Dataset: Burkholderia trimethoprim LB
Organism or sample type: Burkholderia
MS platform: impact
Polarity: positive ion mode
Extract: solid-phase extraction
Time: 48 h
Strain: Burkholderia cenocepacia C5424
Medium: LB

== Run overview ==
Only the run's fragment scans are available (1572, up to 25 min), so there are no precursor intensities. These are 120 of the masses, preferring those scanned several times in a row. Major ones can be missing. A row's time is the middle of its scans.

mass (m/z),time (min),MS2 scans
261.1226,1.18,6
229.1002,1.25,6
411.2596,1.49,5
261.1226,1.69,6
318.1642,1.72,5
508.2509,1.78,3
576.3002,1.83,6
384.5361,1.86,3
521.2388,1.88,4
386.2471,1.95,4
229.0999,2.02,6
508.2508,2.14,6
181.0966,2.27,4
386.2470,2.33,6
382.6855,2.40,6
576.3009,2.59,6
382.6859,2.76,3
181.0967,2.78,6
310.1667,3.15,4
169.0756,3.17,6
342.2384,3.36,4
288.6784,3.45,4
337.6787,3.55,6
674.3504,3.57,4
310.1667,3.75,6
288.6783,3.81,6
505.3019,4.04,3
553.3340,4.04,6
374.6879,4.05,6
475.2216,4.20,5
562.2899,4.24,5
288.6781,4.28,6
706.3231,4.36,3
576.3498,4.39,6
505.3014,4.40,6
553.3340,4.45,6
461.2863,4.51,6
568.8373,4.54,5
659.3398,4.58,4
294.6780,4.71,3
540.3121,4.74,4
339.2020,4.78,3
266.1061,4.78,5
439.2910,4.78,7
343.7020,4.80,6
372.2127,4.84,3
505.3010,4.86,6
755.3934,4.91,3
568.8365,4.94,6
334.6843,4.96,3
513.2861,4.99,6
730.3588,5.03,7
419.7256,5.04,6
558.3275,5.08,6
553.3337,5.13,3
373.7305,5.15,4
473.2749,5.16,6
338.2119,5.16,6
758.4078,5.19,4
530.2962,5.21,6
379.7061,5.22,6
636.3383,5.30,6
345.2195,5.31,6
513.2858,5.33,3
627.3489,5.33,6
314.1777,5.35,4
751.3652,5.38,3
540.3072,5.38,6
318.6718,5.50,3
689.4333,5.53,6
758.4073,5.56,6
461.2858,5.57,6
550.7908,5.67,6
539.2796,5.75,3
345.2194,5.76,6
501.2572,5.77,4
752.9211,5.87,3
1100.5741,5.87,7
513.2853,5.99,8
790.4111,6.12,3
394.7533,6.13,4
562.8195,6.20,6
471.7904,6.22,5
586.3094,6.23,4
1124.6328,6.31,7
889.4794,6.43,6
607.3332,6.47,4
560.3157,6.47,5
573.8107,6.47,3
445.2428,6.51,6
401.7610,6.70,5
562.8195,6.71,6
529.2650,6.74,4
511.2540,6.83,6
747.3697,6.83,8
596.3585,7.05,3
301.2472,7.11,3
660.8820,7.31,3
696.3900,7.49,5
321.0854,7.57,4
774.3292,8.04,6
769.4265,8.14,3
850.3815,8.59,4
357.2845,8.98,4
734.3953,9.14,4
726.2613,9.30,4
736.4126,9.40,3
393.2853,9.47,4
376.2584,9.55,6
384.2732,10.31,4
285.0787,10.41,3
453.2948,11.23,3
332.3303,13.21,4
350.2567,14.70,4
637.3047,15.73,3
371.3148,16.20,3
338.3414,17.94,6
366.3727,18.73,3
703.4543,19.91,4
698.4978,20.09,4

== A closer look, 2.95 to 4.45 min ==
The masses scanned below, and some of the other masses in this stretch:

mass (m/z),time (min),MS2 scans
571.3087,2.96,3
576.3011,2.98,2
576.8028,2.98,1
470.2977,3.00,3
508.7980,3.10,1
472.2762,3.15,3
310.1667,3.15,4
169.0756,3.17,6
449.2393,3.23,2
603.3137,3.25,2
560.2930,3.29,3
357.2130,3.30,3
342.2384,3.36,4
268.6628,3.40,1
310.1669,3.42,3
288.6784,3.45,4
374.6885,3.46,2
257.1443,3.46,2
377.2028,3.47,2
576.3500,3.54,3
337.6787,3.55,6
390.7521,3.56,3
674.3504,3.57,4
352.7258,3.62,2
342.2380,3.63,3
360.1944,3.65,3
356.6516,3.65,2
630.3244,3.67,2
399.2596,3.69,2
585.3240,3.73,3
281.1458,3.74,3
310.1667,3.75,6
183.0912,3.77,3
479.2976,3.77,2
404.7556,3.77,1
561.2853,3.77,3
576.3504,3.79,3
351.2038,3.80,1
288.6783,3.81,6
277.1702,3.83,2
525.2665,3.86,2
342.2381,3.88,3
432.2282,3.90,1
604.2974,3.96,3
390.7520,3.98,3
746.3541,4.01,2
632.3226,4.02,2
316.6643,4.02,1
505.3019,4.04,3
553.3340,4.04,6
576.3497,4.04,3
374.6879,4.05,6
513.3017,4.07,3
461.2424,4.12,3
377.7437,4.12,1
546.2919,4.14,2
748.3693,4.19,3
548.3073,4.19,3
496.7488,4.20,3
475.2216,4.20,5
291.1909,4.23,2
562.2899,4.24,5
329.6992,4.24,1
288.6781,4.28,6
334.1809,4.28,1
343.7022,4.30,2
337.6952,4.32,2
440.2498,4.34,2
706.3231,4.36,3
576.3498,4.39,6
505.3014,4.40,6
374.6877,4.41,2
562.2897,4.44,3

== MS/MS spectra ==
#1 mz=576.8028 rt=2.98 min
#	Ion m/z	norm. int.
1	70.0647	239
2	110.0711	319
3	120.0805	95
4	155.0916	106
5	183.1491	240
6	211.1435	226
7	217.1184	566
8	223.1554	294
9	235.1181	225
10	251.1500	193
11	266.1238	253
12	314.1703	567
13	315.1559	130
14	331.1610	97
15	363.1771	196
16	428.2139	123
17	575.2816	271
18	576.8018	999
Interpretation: Small ions: 155.0916 C6H11N4O+, 120.0805 C8H10N+, 70.0647 C4H8N+. Formula: undetermined. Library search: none.

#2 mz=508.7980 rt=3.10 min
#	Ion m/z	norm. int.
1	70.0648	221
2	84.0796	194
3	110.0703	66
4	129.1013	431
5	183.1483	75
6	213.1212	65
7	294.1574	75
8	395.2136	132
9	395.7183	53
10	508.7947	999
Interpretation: Small ions: 110.0703 C5H8N3+, 84.0796 C5H10N+, 70.0648 C4H8N+. Formula: undetermined. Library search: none.

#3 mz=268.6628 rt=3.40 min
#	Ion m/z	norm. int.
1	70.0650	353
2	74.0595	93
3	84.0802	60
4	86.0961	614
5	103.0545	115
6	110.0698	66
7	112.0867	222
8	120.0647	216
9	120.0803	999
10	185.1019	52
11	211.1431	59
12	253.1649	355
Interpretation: Formula: undetermined. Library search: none.

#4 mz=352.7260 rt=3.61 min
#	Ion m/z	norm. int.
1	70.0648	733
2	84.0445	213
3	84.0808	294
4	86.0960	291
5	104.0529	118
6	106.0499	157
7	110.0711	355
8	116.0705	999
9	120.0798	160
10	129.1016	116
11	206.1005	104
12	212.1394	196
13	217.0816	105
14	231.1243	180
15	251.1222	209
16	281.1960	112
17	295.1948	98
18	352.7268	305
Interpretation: Small ions: 120.0798 C8H10N+, 116.0705 C5H10NO2+, 106.0499 C3H8NO3+, 86.0960 C5H12N+, 84.0808 C5H10N+, 84.0445 C4H6NO+, 70.0648 C4H8N+. Formula: undetermined. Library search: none.

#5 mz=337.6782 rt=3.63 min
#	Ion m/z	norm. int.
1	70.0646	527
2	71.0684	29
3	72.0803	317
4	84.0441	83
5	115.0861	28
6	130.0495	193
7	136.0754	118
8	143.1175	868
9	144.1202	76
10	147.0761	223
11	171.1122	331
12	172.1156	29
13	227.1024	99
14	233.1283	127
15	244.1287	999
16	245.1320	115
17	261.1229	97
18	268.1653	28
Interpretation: Small ions: 130.0495 C5H8NO3+, 84.0441 C4H6NO+, 72.0803 C4H10N+, 70.0646 C4H8N+. Formula: undetermined. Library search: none.

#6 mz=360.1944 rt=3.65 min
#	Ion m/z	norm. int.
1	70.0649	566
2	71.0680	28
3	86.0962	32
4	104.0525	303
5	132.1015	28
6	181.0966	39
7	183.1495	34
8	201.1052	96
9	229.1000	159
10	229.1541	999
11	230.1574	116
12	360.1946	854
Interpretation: Likely formula C16H29N3O4S ([M+H]+, ion C16H30N3O4S+). (p = 0.89).
Peak assignments: 70.0649 C4H8N+; 104.0525 C4H10NS+; 201.1052 C9H17N2OS+; 229.1000 C10H17N2O2S+; 360.1946 precursor
Candidates for C16H29N3O4S [M+H]+, with the chance of each: Met-Pro-Leu, CSCCC(N)C(=O)N1CCCC1C(=O)NC(CC(C)C)C(=O)O 0.20; Met-Pro-Ile, CCC(C)C(NC(=O)C1CCCN1C(=O)C(N)CCSC)C(=O)O 0.17; other 0.63

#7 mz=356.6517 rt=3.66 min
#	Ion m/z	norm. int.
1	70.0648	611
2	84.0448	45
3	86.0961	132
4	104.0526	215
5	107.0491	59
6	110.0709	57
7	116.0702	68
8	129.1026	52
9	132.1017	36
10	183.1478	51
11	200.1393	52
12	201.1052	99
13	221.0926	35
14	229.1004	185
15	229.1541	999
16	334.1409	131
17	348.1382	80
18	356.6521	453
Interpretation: Small ions: 129.1026 C6H13N2O+, 116.0702 C5H10NO2+, 86.0961 C5H12N+, 70.0648 C4H8N+. Formula: undetermined. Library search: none.

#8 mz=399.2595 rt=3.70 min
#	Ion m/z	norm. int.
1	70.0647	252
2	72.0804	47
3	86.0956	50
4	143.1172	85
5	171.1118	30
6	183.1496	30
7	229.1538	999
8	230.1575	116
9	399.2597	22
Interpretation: Tentatively CCC(C)C(NC(=O)C1CCCN1C(=O)C(NC(=O)C(C)N)C(C)C)C(=O)O or a related isomer (C19H34N4O5, [M+H]+). (p = 0.52).
Peak assignments: 70.0647 C4H8N+; 72.0804 C4H10N+; 86.0956 C5H12N+; 143.1172 C7H15N2O+; 399.2597 precursor
Candidates for C19H34N4O5 [M+H]+, with the chance of each: CCC(C)C(NC(=O)C1CCCN1C(=O)C(NC(=O)C(C)N)C(C)C)C(=O)O 0.36; CC(C)CC(NC(=O)C1CCCN1C(=O)C(NC(=O)C(C)N)C(C)C)C(=O)O (in silico) 0.03; other 0.61

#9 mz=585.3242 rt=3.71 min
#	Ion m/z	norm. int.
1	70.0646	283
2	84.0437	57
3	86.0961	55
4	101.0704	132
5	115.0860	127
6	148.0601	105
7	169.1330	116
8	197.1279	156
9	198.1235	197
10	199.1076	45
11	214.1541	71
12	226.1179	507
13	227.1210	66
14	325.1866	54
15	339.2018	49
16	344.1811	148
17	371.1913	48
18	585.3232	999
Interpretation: Tentatively CC(C)CC(NC(=O)C(CCC(N)=O)NC(=O)C1CCCN1C(=O)C(N)C(C)C)C(=O)NC(CCC(=O)O)C(=O)O or a related isomer (C26H44N6O9, [M+H]+). (p = 0.52).
Peak assignments: 70.0646 C4H8N+; 84.0437 C4H6NO+; 86.0961 C5H12N+; 101.0704 C4H9N2O+; 115.0860 C5H11N2O+; 169.1330 C9H17N2O+; 197.1279 C10H17N2O2+; 198.1235 C9H16N3O2+; 199.1076 C9H15N2O3+; 214.1541 C10H20N3O2+; 226.1179 C10H16N3O3+; 344.1811 C15H26N3O6+; 371.1913 C16H27N4O6+; 585.3232 precursor
Candidates for C26H44N6O9 [M+H]+, with the chance of each: CC(C)CC(NC(=O)C(CCC(N)=O)NC(=O)C1CCCN1C(=O)C(N)C(C)C)C(=O)NC(CCC(=O)O)C(=O)O 0.14; other 0.86

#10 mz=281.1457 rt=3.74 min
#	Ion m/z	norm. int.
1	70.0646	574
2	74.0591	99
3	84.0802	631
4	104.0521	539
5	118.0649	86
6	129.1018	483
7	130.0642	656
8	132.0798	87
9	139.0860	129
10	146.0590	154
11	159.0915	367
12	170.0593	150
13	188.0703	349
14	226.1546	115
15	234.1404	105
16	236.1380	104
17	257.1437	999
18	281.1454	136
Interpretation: Small ions: 84.0802 C5H10N+, 74.0591 C3H8NO+, 70.0646 C4H8N+. Tentative formulas, best first: C15H19F2N2O+ 0.29. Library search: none.

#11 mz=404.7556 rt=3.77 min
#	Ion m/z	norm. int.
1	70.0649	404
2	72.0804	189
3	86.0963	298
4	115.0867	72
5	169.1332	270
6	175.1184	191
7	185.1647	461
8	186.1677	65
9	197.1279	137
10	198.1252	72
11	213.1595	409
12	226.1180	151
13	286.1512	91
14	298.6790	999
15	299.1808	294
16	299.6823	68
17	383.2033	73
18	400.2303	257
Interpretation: Small ions: 115.0867 C5H11N2O+, 86.0963 C5H12N+, 72.0804 C4H10N+, 70.0649 C4H8N+. Formula: undetermined. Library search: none.

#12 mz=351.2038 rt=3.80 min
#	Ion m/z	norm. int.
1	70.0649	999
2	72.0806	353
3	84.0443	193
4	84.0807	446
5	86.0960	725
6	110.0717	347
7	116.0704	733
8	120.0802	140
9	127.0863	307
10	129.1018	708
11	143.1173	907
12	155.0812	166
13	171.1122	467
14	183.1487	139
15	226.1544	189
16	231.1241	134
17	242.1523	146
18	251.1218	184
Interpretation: Small ions: 120.0802 C8H10N+, 116.0704 C5H10NO2+, 86.0960 C5H12N+, 84.0807 C5H10N+, 84.0443 C4H6NO+, 72.0806 C4H10N+, 70.0649 C4H8N+. Formula: undetermined. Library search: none.

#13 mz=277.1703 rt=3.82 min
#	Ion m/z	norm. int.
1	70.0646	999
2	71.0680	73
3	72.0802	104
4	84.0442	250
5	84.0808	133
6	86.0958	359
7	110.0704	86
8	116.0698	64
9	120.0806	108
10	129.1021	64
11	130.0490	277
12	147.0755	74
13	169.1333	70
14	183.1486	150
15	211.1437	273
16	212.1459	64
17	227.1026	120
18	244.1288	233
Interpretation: Small ions: 120.0806 C8H10N+, 116.0698 C5H10NO2+, 86.0958 C5H12N+, 84.0808 C5H10N+, 84.0442 C4H6NO+, 72.0802 C4H10N+, 70.0646 C4H8N+. Tentative formulas, best first: C19H21N2+ 0.11. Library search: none.

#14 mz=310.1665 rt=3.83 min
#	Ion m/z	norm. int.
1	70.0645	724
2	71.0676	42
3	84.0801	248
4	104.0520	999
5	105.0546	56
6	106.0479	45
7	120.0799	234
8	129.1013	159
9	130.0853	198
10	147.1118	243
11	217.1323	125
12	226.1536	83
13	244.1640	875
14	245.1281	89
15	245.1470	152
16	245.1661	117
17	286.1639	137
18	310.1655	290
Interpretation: Small ions: 120.0799 C8H10N+, 84.0801 C5H10N+, 70.0645 C4H8N+. Formula: undetermined. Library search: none.

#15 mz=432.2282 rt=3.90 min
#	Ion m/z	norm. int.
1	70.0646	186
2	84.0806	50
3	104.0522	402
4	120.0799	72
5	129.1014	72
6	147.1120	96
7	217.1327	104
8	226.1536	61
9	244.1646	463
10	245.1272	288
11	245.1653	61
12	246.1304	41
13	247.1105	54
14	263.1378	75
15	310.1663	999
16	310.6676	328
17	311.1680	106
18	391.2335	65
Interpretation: Small ions: 147.1120 C6H15N2O2+, 120.0799 C8H10N+, 70.0646 C4H8N+. Formula: undetermined. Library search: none.

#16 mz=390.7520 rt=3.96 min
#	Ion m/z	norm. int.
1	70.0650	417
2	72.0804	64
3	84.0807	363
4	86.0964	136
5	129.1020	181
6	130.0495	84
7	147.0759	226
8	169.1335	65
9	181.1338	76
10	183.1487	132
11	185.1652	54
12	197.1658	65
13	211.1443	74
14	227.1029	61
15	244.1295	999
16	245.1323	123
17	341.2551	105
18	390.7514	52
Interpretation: Small ions: 169.1335 C9H17N2O+, 130.0495 C5H8NO3+, 86.0964 C5H12N+, 84.0807 C5H10N+, 72.0804 C4H10N+, 70.0650 C4H8N+. Formula: undetermined. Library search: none.

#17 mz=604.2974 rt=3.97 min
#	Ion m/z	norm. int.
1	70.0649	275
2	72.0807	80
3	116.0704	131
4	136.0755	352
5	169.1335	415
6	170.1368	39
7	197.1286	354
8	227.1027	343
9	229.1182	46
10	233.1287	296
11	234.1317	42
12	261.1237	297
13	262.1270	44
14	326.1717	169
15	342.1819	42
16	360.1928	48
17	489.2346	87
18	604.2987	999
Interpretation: Likely beta-casochemotide-1, CC(C)C(NC(=O)C1CCCN1C(=O)C(N)Cc1ccc(O)cc1)C(=O)NC(CCC(=O)O)C(=O)N1CCCC1C(=O)O or a close isomer (C29H41N5O9, [M+H]+). (p = 0.77).
Peak assignments: 70.0649 C4H8N+; 72.0807 C4H10N+; 116.0704 C5H10NO2+; 136.0755 C8H10NO+; 169.1335 C9H17N2O+; 197.1286 C10H17N2O2+; 227.1027 C10H15N2O4+; 229.1182 C10H17N2O4+; 233.1287 C13H17N2O2+; 261.1237 C14H17N2O3+; 489.2346 C24H33N4O7+; 604.2987 precursor

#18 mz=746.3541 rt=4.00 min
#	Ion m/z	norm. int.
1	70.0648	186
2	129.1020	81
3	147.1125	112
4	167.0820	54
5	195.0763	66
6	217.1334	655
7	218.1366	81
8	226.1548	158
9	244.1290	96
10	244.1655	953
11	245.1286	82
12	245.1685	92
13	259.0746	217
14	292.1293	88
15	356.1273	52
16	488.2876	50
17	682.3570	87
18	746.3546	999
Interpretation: Likely formula C35H51N7O9S ([M+H]+, ion C35H52N7O9S+). (p = 0.88).
Peak assignments: 70.0648 C4H8N+; 129.1020 C6H13N2O+; 147.1125 C6H15N2O2+; 167.0820 C8H11N2O2+; 195.0763 C9H11N2O3+; 217.1334 C13H17N2O+; 226.1548 C11H20N3O2+; 244.1655 C11H22N3O3+; 245.1286 C14H17N2O2+; 746.3546 precursor
Candidates for C35H51N7O9S [M+H]+, with the chance of each: CS(=O)CCC(NC(=O)C1CCC(=O)N1)C(=O)N1CCCC1C(=O)NC(Cc1ccccc1)C(=O)N1CCCC1C(=O)NC(CCCCN)C(=O)O (in silico) 0.20; other 0.80

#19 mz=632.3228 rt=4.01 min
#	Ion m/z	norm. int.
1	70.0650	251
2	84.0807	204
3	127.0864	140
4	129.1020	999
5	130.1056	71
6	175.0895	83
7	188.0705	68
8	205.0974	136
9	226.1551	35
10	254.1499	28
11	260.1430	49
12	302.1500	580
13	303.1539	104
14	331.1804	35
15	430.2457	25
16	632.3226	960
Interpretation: Tentatively CSCCC(NC(=O)C(C)N)C(=O)NC(CCCCN)C(=O)N1CCCC1C(=O)NC(Cc1c[nH]c2ccccc12)C(=O)O or a related isomer (C30H45N7O6S, [M+H]+). (p = 0.53). Class: Polypeptides.
Peak assignments: 70.0650 C4H8N+; 84.0807 C5H10N+; 127.0864 C6H11N2O+; 129.1020 C6H13N2O+; 175.0895 C7H15N2OS+; 205.0974 C11H13N2O2+; 632.3226 precursor
Candidates for C30H45N7O6S [M+H]+, with the chance of each: CSCCC(NC(=O)C(C)N)C(=O)NC(CCCCN)C(=O)N1CCCC1C(=O)NC(Cc1c[nH]c2ccccc12)C(=O)O 0.41; other 0.59

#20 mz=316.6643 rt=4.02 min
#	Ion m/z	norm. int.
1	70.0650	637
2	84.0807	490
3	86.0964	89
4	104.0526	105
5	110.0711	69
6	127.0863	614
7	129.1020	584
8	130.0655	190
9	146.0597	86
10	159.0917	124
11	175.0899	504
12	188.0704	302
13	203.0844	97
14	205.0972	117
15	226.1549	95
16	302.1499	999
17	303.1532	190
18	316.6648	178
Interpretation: Small ions: 86.0964 C5H12N+, 84.0807 C5H10N+, 70.0650 C4H8N+. Formula: undetermined. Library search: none.

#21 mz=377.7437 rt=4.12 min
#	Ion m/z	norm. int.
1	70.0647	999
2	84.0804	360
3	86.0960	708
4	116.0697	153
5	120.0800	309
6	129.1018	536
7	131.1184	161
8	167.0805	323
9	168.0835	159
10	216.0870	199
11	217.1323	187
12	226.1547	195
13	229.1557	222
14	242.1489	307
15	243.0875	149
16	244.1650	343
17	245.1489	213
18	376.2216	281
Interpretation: Small ions: 131.1184 C6H15N2O+, 120.0800 C8H10N+, 116.0697 C5H10NO2+, 86.0960 C5H12N+, 84.0804 C5H10N+, 70.0647 C4H8N+. Formula: undetermined. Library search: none.

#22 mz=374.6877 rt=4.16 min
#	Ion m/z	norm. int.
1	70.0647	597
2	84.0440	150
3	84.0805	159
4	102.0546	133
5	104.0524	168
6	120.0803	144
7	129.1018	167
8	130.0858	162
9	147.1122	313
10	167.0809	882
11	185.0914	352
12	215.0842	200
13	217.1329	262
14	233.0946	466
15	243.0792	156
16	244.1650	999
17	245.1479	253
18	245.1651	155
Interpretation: Small ions: 120.0803 C8H10N+, 102.0546 C4H8NO2+, 84.0805 C5H10N+, 84.0440 C4H6NO+, 70.0647 C4H8N+. Formula: undetermined. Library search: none.

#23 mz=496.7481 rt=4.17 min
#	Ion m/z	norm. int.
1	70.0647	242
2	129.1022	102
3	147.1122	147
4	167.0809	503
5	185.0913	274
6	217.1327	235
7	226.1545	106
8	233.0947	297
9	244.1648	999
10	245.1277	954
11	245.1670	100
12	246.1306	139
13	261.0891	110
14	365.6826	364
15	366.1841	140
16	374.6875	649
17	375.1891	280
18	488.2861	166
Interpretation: Small ions: 129.1022 C6H13N2O+, 70.0647 C4H8N+. Formula: undetermined. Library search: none.

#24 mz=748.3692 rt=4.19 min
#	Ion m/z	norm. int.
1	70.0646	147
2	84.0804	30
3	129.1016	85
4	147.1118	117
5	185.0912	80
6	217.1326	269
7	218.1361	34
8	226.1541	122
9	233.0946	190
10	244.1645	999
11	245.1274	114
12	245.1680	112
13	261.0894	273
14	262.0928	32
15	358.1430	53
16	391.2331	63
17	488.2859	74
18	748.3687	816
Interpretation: Likely CSCCC(NC(=O)C(N)CCC(=O)O)C(=O)N1CCCC1C(=O)NC(Cc1ccccc1)C(=O)N1CCCC1C(=O)NC(CCCCN)C(=O)O or a close isomer (C35H53N7O9S, [M+H]+). (p = 0.77).
Peak assignments: 70.0646 C4H8N+; 129.1016 C6H13N2O+; 147.1118 C6H15N2O2+; 185.0912 C8H13N2O3+; 217.1326 C13H17N2O+; 226.1541 C11H20N3O2+; 244.1645 C11H22N3O3+; 245.1274 C14H17N2O2+; 748.3687 precursor

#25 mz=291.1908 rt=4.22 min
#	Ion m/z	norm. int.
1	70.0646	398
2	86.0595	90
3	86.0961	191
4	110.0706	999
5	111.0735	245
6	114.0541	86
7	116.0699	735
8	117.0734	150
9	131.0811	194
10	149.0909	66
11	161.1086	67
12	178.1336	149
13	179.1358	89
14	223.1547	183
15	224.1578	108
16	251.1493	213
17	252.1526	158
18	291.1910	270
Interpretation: Best ion formula, uncertain: C13H27N2O5+.

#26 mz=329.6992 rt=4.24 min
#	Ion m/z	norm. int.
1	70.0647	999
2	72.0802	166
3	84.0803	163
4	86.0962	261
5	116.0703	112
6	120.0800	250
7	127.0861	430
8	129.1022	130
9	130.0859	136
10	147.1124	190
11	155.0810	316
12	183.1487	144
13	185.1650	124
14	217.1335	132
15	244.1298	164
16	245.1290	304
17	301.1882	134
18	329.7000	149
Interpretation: Small ions: 129.1022 C6H13N2O+, 120.0800 C8H10N+, 116.0703 C5H10NO2+, 86.0962 C5H12N+, 84.0803 C5H10N+, 72.0802 C4H10N+, 70.0647 C4H8N+. Formula: undetermined. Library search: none.

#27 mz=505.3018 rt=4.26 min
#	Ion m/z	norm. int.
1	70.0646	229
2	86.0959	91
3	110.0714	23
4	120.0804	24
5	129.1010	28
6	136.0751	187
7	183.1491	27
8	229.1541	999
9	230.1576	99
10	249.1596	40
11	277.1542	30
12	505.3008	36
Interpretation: Tentatively CCC(C)C(NC(=O)C1CCCN1C(=O)C(NC(=O)C(N)Cc1ccc(O)cc1)C(C)CC)C(=O)O or a related isomer (C26H40N4O6, [M+H]+). (p = 0.53).
Peak assignments: 70.0646 C4H8N+; 86.0959 C5H12N+; 136.0751 C8H10NO+; 249.1596 C14H21N2O2+; 505.3008 precursor

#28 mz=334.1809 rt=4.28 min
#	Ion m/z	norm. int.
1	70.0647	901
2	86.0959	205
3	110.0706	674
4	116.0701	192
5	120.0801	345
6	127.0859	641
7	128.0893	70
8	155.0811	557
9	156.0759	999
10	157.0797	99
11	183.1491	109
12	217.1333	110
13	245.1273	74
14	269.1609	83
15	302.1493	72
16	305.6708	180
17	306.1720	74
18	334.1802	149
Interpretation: Best ion formula, uncertain: C14H28N3O4S+. This spectrum alone may not be enough to confirm it. (p = 0.55).
Peak assignments: 70.0647 C4H8N+; 86.0959 C5H12N+; 110.0706 C5H8N3+; 116.0701 C5H10NO2+; 120.0801 C8H10N+; 127.0859 C6H11N2O+; 155.0811 C7H11N2O2+; 156.0759 C6H10N3O2+; 183.1491 C10H19N2O+; 217.1333 C13H17N2O+; 334.1802 precursor

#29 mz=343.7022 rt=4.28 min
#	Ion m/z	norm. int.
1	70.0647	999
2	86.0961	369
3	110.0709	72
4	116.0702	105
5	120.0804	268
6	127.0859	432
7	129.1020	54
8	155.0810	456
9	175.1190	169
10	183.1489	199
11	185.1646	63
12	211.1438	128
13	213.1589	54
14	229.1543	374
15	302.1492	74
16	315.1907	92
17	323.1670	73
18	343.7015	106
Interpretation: Small ions: 120.0804 C8H10N+, 116.0702 C5H10NO2+, 86.0961 C5H12N+, 70.0647 C4H8N+. Formula: undetermined. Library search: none.

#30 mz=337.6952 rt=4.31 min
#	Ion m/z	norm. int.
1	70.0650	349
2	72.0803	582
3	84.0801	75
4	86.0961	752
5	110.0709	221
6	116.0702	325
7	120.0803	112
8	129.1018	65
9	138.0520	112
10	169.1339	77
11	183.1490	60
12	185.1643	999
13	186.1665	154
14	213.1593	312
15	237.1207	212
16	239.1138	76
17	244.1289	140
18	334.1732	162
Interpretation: Small ions: 120.0803 C8H10N+, 116.0702 C5H10NO2+, 86.0961 C5H12N+, 84.0801 C5H10N+, 72.0803 C4H10N+, 70.0650 C4H8N+. Formula: undetermined. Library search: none.

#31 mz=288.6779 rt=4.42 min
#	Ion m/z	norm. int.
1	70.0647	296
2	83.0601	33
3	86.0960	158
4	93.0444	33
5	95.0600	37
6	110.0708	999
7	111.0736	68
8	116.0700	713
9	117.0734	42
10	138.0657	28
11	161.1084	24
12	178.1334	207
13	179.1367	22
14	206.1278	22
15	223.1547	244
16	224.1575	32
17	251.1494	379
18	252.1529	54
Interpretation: Small ions: 86.0960 C5H12N+, 70.0647 C4H8N+. Formula: undetermined. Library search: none.

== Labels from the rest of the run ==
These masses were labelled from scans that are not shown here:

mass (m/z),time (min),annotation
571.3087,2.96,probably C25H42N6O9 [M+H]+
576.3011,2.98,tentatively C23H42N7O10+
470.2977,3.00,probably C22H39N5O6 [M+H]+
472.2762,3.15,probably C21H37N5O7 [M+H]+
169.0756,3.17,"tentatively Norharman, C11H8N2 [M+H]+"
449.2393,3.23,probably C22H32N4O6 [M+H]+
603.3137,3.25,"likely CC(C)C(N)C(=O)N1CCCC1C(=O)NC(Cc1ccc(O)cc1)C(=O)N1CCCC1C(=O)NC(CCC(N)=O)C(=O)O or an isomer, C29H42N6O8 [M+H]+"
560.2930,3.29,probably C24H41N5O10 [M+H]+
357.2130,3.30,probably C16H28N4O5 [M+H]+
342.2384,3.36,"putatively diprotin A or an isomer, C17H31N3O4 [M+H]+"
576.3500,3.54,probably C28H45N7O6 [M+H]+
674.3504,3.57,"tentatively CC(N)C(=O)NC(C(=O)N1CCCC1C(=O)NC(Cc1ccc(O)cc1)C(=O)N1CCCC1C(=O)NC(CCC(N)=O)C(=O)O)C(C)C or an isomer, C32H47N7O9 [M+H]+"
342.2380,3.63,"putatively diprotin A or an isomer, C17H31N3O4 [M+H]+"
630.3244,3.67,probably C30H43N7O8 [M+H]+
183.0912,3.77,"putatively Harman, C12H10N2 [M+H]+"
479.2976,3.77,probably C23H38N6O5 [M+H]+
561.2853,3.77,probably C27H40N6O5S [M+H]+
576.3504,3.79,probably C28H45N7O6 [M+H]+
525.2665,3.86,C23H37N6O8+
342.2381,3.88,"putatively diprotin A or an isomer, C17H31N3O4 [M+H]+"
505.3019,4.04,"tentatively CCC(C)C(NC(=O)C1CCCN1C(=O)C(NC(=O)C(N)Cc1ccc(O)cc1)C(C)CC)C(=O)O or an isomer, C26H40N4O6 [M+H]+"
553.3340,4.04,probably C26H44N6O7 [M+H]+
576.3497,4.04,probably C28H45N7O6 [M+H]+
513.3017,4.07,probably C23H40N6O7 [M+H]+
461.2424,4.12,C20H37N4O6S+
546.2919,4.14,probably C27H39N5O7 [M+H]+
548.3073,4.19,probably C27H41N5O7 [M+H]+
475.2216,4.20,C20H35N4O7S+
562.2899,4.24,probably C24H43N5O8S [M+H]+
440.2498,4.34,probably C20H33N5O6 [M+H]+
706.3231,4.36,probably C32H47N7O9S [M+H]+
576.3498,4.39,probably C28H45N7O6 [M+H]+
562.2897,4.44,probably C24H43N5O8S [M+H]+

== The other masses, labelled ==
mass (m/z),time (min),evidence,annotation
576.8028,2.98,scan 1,unlabelled
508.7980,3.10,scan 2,unlabelled
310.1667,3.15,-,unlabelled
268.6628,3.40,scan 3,unlabelled
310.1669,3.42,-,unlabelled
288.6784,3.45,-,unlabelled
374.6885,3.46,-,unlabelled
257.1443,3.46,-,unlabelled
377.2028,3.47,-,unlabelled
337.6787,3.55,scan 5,unlabelled
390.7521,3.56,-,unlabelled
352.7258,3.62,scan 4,unlabelled
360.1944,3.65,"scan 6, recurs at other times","probably C16H29N3O4S [M+H]+ (perhaps background, or a peak's tail)"
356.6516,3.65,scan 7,unlabelled
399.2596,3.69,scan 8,"tentatively CCC(C)C(NC(=O)C1CCCN1C(=O)C(NC(=O)C(C)N)C(C)C)C(=O)O or an isomer, C19H34N4O5 [M+H]+"
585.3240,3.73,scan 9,"tentatively CC(C)CC(NC(=O)C(CCC(N)=O)NC(=O)C1CCCN1C(=O)C(N)C(C)C)C(=O)NC(CCC(=O)O)C(=O)O or an isomer, C26H44N6O9 [M+H]+"
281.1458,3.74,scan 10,unlabelled
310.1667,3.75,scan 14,unlabelled
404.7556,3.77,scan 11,unlabelled
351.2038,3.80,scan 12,unlabelled
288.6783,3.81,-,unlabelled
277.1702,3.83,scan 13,unlabelled
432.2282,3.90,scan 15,unlabelled
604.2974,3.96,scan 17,"likely beta-casochemotide-1 or an isomer, C29H41N5O9 [M+H]+"
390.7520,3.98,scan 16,unlabelled
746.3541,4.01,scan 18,probably C35H51N7O9S [M+H]+
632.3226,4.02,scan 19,"tentatively CSCCC(NC(=O)C(C)N)C(=O)NC(CCCCN)C(=O)N1CCCC1C(=O)NC(Cc1c[nH]c2ccccc12)C(=O)O or an isomer, C30H45N7O6S [M+H]+"
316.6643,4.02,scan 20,unlabelled
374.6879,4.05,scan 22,unlabelled
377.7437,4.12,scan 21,unlabelled
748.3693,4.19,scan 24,"likely CSCCC(NC(=O)C(N)CCC(=O)O)C(=O)N1CCCC1C(=O)NC(Cc1ccccc1)C(=O)N1CCCC1C(=O)NC(CCCCN)C(=O)O or an isomer, C35H53N7O9S [M+H]+"
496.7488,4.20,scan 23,unlabelled
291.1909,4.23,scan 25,tentatively C13H27N2O5+
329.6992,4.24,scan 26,unlabelled
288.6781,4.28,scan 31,unlabelled
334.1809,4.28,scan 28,tentatively C14H28N3O4S+
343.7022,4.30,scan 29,unlabelled
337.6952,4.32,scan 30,unlabelled
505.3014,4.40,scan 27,"tentatively CCC(C)C(NC(=O)C1CCCN1C(=O)C(NC(=O)C(N)Cc1ccc(O)cc1)C(C)CC)C(=O)O or an isomer, C26H40N4O6 [M+H]+"
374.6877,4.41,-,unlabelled